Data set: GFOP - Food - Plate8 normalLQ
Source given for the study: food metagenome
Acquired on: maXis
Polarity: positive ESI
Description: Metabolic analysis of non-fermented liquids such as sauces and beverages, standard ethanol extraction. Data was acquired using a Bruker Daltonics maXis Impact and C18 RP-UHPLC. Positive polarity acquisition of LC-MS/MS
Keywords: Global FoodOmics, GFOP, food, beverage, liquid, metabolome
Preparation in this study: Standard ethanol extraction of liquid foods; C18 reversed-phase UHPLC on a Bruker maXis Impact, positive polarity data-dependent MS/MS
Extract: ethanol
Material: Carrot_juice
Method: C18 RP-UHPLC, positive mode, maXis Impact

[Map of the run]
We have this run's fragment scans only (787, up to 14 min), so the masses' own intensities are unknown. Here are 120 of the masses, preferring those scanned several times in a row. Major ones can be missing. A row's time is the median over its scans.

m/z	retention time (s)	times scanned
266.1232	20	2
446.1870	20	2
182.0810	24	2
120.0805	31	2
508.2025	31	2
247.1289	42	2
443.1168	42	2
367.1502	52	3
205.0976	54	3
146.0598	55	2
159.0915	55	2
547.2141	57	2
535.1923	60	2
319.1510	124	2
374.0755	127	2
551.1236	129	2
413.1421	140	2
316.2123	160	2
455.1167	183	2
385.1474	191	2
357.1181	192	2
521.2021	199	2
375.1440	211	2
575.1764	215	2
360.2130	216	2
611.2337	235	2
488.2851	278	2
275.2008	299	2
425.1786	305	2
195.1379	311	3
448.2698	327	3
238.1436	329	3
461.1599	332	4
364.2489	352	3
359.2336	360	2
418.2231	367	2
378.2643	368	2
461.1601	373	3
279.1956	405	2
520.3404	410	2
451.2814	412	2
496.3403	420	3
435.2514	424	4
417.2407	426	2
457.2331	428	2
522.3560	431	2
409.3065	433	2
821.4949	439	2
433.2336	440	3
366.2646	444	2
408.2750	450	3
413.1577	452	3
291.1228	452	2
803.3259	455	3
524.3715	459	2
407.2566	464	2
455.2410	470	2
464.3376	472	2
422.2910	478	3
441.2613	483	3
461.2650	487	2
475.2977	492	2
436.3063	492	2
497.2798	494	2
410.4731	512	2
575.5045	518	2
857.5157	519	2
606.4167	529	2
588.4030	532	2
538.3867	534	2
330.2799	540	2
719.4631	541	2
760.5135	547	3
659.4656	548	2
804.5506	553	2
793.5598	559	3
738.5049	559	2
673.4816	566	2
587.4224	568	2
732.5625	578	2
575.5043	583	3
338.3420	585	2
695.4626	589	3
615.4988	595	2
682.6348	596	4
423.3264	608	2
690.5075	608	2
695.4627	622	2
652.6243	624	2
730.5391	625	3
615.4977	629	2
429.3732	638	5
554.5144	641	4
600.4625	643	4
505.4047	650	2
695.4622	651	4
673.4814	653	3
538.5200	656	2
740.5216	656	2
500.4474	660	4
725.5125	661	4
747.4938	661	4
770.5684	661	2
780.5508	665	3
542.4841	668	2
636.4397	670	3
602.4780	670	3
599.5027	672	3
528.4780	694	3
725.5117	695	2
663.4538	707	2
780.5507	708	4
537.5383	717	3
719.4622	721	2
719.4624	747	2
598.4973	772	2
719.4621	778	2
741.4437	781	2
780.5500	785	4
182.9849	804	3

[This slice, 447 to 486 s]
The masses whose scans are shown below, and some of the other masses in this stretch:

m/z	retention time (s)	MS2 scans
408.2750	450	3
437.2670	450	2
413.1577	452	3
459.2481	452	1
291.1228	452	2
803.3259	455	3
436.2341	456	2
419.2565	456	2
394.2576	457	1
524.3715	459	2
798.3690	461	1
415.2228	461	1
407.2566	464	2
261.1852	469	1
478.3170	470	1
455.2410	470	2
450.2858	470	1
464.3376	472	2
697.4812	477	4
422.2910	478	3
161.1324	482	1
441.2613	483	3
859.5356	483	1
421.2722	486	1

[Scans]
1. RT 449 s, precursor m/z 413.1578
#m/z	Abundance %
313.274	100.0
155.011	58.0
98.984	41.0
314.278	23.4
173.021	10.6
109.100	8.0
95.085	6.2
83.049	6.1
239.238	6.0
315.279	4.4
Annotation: Ion formula C21H26NaO7+; adduct and structure open. Another ion of the same compound would help confirm this. Much of the strong signal is not assigned to this ion.

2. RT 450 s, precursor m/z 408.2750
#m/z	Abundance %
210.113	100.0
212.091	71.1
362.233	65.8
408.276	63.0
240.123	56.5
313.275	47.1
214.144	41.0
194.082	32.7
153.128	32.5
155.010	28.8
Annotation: Tentative composition C23H38NO5+.

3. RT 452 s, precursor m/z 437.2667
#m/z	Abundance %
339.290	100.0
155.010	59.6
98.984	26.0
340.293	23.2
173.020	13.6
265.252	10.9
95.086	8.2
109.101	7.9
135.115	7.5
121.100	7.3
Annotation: LPA 18:1, C21H41O7P, [M+H]+ (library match). The chain is known only by its carbons and double bonds. Compound class: lysophosphatidic acid.

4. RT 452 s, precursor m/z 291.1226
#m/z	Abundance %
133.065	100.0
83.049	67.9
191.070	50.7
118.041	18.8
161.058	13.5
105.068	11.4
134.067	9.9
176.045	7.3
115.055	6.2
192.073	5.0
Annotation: Ion formula C16H19O5+; adduct and structure open. Likely class: Benzodioxoles.
Possible structures for C16H18O5 [M+H]+ (probability): CC=C(C)C(=O)OCC=Cc1cc(OC)c2c(c1)OCO2 (in silico): 10%; CC=C(C)C(=O)OC(=CC)c1cc(OC)c2c(c1)OCO2 (in silico): 5%; COc1cc(C=CCOC(=O)C=C(C)C)cc2c1OCO2 (in silico): 4%; other: 81%

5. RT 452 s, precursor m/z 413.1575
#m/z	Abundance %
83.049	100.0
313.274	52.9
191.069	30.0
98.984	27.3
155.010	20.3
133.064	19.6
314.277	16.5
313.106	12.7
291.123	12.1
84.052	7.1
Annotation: Ion C21H26NaO7+, likely [M+Na]+ of C21H26O7; structure open. Likely class: Benzodioxoles.
Possible structures for C21H26O7 [M+Na]+ (probability): CC=C(C)C(=O)OC(C)C(OC(=O)C(C)=CC)c1cc(OC)c2c(c1)OCO2: 51%; other: 49%

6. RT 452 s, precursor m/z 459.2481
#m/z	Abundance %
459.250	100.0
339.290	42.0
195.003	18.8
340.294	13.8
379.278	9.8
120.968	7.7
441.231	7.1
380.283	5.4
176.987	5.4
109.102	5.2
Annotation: Elutes with scan 3, and the two masses fit one molecule, C21H41O7P, as [M+H]+ there and [M+Na]+ here. So this ion is probably C21H41NaO7P+.

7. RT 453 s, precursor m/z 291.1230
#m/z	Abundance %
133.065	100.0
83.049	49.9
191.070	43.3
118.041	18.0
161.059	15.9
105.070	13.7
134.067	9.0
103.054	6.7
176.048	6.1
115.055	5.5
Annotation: Ion formula C16H19O5+; adduct and structure open. Likely class: Benzodioxoles.
Possible structures for C16H18O5 [M+H]+ (probability): CC=C(C)C(=O)OCC=Cc1cc(OC)c2c(c1)OCO2 (in silico): 10%; CC=C(C)C(=O)OC(=CC)c1cc(OC)c2c(c1)OCO2 (in silico): 5%; COc1cc(C=CCOC(=O)C=C(C)C)cc2c1OCO2 (in silico): 4%; other: 81%

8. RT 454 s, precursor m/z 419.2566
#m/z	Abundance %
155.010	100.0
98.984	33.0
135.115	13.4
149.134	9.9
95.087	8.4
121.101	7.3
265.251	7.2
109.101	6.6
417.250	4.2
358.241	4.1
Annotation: Ion formula C21H40O6P+; adduct and structure open. Likely class: Glycerophospholipids.

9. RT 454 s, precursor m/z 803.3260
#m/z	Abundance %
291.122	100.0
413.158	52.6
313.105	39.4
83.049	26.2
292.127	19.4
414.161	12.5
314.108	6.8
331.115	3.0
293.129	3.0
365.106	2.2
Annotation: Appears at about the same time as scan 5, and the two masses fit one molecule, C21H26O7, as [M+Na]+ there and [2M+Na]+ here. That would make the ion C42H52NaO14+.

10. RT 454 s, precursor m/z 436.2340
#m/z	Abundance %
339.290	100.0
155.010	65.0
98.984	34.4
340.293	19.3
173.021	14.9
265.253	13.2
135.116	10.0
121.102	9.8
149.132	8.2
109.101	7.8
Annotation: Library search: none. Formula: undetermined. Fragments with one fitting formula: 149.132 C11H17+, 135.116 C10H15+, 121.102 C9H13+, 109.101 C8H13+.

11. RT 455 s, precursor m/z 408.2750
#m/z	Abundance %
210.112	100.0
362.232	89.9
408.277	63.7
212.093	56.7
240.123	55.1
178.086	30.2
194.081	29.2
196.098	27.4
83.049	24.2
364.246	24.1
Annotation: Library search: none. Ranked ion formulas (unconfirmed): C23H38NO5+ 0.69. Losses from the precursor: C2H6O to 362.232. Fragments with one fitting formula: 83.049 C5H7O+.

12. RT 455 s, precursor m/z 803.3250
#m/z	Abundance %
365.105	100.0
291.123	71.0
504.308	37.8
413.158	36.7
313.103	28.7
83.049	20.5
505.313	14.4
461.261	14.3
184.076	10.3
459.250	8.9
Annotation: Elutes with scan 5, and the two masses fit one molecule, C21H26O7, as [M+Na]+ there and [2M+Na]+ here. That would make the ion C42H52NaO14+.

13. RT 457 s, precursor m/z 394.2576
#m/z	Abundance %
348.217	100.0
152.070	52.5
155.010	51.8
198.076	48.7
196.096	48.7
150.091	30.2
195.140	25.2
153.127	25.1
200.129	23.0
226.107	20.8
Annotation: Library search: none. Formula: undetermined. Fragments with one fitting formula: 153.127 C10H17O+, 150.091 C9H12NO+.

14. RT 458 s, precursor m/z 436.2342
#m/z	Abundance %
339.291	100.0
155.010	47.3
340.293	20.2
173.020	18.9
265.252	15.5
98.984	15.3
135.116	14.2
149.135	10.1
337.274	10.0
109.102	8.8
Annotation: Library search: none. Formula: undetermined. Fragments with one fitting formula: 135.116 C10H15+.

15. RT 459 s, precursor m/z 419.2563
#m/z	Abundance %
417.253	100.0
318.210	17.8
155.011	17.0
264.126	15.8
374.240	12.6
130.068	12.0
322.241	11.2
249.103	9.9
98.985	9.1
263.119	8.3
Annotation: Ion formula C21H40O6P+; adduct and structure open. A better scan would help confirm this. Much of the strong signal is not assigned to this ion.

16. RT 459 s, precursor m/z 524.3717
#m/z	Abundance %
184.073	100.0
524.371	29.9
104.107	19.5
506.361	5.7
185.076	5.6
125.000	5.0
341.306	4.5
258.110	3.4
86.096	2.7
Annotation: Lipid: LPC 18:0 (C26H54NO7P, [M+H]+). Branching and the place of the chain on the backbone are not determined.

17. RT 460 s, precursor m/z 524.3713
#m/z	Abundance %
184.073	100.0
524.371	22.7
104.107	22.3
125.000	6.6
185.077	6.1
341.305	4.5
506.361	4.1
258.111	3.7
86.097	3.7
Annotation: Fragments are those of a lysophosphatidylcholine. Mass fits LPC 18:0, C26H54NO7P, as [M+H]+. The spectrum gives chain length, not branching or attachment site.

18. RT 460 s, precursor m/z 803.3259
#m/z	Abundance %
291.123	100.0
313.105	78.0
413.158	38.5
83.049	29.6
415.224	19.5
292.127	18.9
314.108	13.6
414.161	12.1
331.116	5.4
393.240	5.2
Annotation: Elutes with scan 5, and together they fit one molecule, C21H26O7, as [M+Na]+ there and [2M+Na]+ here. The ion is then C42H52NaO14+.

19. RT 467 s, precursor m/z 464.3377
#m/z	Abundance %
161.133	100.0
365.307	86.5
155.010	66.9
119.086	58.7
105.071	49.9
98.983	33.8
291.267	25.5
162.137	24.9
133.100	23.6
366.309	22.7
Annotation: Tentative composition C27H46NO5+.

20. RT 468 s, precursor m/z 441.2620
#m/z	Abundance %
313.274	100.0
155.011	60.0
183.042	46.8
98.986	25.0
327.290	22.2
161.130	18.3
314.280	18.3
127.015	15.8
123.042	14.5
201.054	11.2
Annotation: Ion C20H42O8P+, likely [M+H]+ of C20H41O8P; structure open.
Possible structures for C20H41O8P [M+H]+ (probability): CCCCCCCCCCCCCCCC(=O)OC(COCO)COP(=O)(O)O: 7%; CCCCCCCCCCCCCC(=O)OCC(O)COP(=O)(O)OCC(C)O: 4%; other: 89%

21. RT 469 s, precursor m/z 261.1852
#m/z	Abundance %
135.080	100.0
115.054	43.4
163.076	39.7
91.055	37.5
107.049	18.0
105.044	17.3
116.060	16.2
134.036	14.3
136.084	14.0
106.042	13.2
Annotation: Ion formula C17H25O2+; adduct and structure open.
Possible structures for C17H24O2 [M+H]+ (probability): Panaxydol, C=CC(O)C#CC#CCC1OC1CCCCCCC: 7%; falcarindiol, C=CC(O)C#CC#CC(O)C=CCCCCCCC: 5%; 1-(3-methoxy-4-methylphenyl)non-4-en-3-one, CCCCC=CC(=O)CCc1ccc(C)c(OC)c1: 3%; other: 85%

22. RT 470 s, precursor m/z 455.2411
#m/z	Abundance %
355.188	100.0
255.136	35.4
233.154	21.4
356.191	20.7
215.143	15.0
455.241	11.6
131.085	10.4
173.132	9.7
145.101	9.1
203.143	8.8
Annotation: Ion C25H36NaO6+, likely [M+Na]+ of C25H36O6; structure open. Likely class: Prenol lipids.
Possible structures for C25H36O6 [M+Na]+ (probability): CC=C(C)C(=O)OC1CC(OC(=O)C(C)=CC)C2(C)C3C(=O)CC(C)C2C3C1(C)CO: 4%; CC=C(C)C(=O)OCC1=CC(OC(=O)C(C)=CC)C2(C)C(=O)CC(C(C)C)C2(O)CC1 (in silico): 4%; CC=C(C)C(=O)OC1CC(C)=CC(OC(=O)C(C)=CC)C2(C)C(=O)CC(O)(C(C)C)C12 (in silico): 3%; other: 89%

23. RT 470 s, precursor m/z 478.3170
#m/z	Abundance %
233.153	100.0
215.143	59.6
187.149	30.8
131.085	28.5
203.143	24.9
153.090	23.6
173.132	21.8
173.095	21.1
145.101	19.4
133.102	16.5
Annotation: Ion C27H44NO6+, likely [M+NH4]+ of C27H40O6; structure open. Likely class: Prenol lipids.

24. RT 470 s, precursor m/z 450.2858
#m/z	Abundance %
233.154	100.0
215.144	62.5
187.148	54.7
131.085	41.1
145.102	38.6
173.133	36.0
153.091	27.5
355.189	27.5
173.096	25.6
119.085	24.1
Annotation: Appears at about the same time as scan 22, and the two masses fit one molecule, C25H36O6, as [M+Na]+ there and [M+NH4]+ here. The ion is then C25H40NO6+.

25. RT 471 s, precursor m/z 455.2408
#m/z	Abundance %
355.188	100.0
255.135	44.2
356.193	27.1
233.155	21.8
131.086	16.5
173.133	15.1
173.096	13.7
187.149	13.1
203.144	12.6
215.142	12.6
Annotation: Ion C25H36NaO6+, likely [M+Na]+ of C25H36O6; structure open. Likely class: Prenol lipids.
Possible structures for C25H36O6 [M+Na]+ (probability): CC=C(C)C(=O)OC1CC(OC(=O)C(C)=CC)C2(C)C3C(=O)CC(C)C2C3C1(C)CO: 4%; CC=C(C)C(=O)OCC1=CC(OC(=O)C(C)=CC)C2(C)C(=O)CC(C(C)C)C2(O)CC1 (in silico): 4%; CC=C(C)C(=O)OC1CC(C)=CC(OC(=O)C(C)=CC)C2(C)C(=O)CC(O)(C(C)C)C12 (in silico): 3%; other: 89%

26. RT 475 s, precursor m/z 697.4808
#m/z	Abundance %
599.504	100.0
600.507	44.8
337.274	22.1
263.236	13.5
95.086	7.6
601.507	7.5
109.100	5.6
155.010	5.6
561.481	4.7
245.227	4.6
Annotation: Ion C39H70O8P+, likely [M+H]+ of C39H69O8P; structure open. Likely class: Glycerophospholipids.

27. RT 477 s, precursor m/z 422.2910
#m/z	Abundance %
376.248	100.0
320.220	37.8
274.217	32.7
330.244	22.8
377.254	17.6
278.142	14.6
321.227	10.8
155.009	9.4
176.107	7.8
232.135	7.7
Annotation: Tentative composition C24H40NO5+.

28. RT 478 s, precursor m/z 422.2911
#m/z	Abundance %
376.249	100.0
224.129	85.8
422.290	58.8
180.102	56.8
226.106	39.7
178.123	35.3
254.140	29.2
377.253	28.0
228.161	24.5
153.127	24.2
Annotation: Tentative composition C24H40NO5+. A better scan would help confirm this.

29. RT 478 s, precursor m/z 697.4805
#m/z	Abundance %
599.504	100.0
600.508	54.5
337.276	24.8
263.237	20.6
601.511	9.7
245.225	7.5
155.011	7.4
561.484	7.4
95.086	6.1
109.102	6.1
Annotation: Ion C39H70O8P+, likely [M+H]+ of C39H69O8P; structure open. Likely class: Glycerophospholipids.

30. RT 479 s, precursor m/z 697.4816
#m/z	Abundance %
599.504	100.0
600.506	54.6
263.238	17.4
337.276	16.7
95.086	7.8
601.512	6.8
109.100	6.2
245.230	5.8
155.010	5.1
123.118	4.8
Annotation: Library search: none. Formula: undetermined. Losses from the precursor: H3PO4 to 599.504. Fragments with one fitting formula: 95.086 C7H11+.

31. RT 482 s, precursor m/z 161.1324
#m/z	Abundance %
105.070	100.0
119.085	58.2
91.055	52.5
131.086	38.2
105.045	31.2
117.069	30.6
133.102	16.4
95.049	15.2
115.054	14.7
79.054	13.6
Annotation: Ion formula C12H17+; adduct and structure open. A better scan would help confirm this.

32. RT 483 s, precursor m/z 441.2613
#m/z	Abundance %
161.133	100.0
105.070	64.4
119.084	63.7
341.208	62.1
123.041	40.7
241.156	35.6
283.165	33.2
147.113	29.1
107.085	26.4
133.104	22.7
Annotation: Ion C25H38NaO5+, likely [M+Na]+ of C25H38O5; structure open. Likely class: Prenol lipids.
Possible structures for C25H38O5 [M+Na]+ (probability): CC=C(C)C(=O)OC1C=C(C)CCC=C(C)CC(OC(=O)C(C)=CC)C1C(C)(C)O: 16%; C=C(C)C1CC2(C)C(C)CC(OC(=O)C(C)=CC)CC2C(OC(=O)C(C)=CC)C1O: 8%; other: 76%

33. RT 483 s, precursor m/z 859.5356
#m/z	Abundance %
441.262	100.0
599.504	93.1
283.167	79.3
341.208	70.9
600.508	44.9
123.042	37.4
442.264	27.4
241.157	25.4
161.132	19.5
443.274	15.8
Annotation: Appears at about the same time as scan 32, and the two masses fit one molecule, C25H38O5, as [M+Na]+ there and [2M+Na]+ here. The ion is then C50H76NaO10+.

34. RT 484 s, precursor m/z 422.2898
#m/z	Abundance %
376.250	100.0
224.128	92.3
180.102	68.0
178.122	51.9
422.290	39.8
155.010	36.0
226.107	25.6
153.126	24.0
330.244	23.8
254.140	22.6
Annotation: Tentative composition C24H40NO5+. A better scan would help confirm this.

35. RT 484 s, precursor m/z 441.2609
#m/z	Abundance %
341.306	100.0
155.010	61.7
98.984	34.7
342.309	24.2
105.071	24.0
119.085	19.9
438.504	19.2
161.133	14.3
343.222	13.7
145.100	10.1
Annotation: Tentative composition C25H38NaO5+.

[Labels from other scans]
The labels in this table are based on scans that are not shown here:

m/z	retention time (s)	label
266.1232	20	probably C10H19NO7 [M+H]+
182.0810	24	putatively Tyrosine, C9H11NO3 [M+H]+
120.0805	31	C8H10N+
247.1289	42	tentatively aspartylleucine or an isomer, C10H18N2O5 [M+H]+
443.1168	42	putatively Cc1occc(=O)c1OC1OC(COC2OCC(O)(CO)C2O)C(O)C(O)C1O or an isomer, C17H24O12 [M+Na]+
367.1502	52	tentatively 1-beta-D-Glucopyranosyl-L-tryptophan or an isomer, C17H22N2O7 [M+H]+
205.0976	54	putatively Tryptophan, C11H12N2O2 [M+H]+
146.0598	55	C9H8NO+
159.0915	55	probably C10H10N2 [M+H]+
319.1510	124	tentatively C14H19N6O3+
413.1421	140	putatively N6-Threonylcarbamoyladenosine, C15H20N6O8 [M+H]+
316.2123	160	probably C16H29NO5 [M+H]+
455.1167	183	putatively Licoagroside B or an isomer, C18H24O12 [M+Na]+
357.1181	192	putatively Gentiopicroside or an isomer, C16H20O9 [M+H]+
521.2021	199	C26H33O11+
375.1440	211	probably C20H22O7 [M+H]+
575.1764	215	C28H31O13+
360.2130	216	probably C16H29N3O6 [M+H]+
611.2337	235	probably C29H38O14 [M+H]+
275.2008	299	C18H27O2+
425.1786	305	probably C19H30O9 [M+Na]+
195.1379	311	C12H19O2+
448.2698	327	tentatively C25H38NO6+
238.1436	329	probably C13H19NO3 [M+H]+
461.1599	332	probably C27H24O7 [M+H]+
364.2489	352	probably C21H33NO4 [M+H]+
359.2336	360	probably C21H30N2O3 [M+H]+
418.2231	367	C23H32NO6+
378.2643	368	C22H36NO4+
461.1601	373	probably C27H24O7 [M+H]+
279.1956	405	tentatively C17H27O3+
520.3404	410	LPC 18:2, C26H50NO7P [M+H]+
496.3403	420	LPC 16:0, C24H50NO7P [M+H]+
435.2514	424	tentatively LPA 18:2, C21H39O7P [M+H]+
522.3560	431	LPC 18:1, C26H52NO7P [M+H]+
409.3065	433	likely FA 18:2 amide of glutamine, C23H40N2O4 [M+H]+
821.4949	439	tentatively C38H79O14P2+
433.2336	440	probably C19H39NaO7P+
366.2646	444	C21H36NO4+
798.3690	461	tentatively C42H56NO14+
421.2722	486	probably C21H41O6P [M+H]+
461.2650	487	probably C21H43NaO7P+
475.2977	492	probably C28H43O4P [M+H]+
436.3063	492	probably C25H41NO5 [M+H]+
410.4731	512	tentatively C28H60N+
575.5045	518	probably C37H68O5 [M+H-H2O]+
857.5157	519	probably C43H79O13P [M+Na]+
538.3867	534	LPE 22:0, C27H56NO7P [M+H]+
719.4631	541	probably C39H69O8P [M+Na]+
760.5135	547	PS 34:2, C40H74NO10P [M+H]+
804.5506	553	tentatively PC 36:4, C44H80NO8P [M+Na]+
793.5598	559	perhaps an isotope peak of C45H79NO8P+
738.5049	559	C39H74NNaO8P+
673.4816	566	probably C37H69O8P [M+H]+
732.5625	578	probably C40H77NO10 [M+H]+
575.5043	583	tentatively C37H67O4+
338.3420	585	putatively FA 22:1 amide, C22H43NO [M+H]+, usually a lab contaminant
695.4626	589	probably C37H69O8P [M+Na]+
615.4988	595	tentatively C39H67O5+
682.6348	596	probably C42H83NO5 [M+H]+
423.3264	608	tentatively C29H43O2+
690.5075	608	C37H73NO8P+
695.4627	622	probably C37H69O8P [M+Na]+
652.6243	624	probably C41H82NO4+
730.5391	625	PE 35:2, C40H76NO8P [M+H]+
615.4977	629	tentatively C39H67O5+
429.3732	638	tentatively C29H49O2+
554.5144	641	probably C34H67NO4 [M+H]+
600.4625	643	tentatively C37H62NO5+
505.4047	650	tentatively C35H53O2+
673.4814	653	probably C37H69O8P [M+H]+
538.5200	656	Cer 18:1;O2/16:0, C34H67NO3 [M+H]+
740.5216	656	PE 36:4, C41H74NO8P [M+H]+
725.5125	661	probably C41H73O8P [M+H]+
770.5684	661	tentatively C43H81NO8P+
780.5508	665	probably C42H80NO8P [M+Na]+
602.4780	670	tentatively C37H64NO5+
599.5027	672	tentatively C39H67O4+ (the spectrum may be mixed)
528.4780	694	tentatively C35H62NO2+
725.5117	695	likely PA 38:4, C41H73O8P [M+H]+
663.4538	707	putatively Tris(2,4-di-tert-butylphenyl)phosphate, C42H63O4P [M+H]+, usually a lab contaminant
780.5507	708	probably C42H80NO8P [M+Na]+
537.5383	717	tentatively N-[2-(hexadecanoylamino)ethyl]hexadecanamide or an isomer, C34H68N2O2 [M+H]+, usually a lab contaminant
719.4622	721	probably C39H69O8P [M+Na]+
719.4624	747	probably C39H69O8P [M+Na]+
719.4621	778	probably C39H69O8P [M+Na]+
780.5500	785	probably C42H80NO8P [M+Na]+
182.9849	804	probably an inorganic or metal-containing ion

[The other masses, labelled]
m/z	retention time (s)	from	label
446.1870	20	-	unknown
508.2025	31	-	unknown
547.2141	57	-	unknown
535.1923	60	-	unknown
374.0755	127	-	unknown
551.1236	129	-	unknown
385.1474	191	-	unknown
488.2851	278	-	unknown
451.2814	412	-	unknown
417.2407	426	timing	probably [M+H-H2O]+ of the molecule that gives 435.2514 (tentatively LPA 18:2)
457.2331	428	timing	probably [M+Na]+ of the molecule that gives 435.2514 (tentatively LPA 18:2)
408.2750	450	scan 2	tentatively C23H38NO5+
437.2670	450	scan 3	putatively LPA 18:1, C21H41O7P [M+H]+
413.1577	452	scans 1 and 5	probably C21H26O7 [M+Na]+
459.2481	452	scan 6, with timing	probably [M+Na]+ of the molecule that gives 437.2670 (putatively LPA 18:1)
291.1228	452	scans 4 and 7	C16H19O5+
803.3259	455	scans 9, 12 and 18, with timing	probably [2M+Na]+ of the molecule that gives 413.1577 (C21H26O7)
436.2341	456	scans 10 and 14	unknown
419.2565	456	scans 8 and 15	C21H40O6P+
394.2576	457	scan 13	unknown
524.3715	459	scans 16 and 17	LPC 18:0, C26H54NO7P [M+H]+
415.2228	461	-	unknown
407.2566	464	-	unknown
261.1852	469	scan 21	C17H25O2+
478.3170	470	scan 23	probably C27H40O6 [M+NH4]+
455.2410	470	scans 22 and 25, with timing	probably [M+Na]+ of the molecule that gives 450.2858 (C25H36O6)
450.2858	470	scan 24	probably C25H36O6 [M+NH4]+
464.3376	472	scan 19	tentatively C27H46NO5+
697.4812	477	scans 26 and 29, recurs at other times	probably C39H69O8P [M+H]+ (perhaps background, or a peak's tail)
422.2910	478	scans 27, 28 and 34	tentatively C24H40NO5+
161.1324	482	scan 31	probably C12H17+
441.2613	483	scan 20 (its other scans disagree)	probably C20H41O8P [M+H]+
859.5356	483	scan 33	tentatively C50H76NaO10+
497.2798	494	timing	probably [M+Na]+ of the molecule that gives 475.2977 (C28H43O4P)
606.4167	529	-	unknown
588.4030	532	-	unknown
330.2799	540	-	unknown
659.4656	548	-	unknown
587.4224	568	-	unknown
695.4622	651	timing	probably [M+Na]+ of the molecule that gives 673.4814 (C37H69O8P)
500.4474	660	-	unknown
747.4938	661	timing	probably [M+Na]+ of the molecule that gives 725.5125 (C41H73O8P)
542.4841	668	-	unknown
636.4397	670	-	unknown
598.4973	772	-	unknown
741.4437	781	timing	probably [M+2Na-H]+ of the molecule that gives 719.4621 (C39H69O8P)

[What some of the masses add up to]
- At 424 s, 3 masses probably come from one molecule, tentatively LPA 18:2 (C21H39O7P): 435.2514 [M+H]+, 457.2331 [M+Na]+ and 417.2407 [M+H-H2O]+.
- At 450 s, 2 masses probably come from one molecule, putatively LPA 18:1 (C21H41O7P): 437.2670 [M+H]+ and 459.2481 [M+Na]+.
- At 452 s, 2 masses probably come from one molecule, C21H26O7: 413.1577 [M+Na]+ and 803.3259 [2M+Na]+.
- At 470 s, 2 masses probably come from one molecule, C25H36O6: 450.2858 [M+NH4]+ and 455.2410 [M+Na]+.
- At 492 s, 2 masses probably come from one molecule, C28H43O4P: 475.2977 [M+H]+ and 497.2798 [M+Na]+.
- At 653 s, 2 masses probably come from one molecule, C37H69O8P: 673.4814 [M+H]+ and 695.4622 [M+Na]+.
- At 661 s, 2 masses probably come from one molecule, C41H73O8P: 725.5125 [M+H]+ and 747.4938 [M+Na]+.
- At 778 s, 2 masses probably come from one molecule, C39H69O8P: 719.4621 [M+Na]+ and 741.4437 [M+2Na-H]+.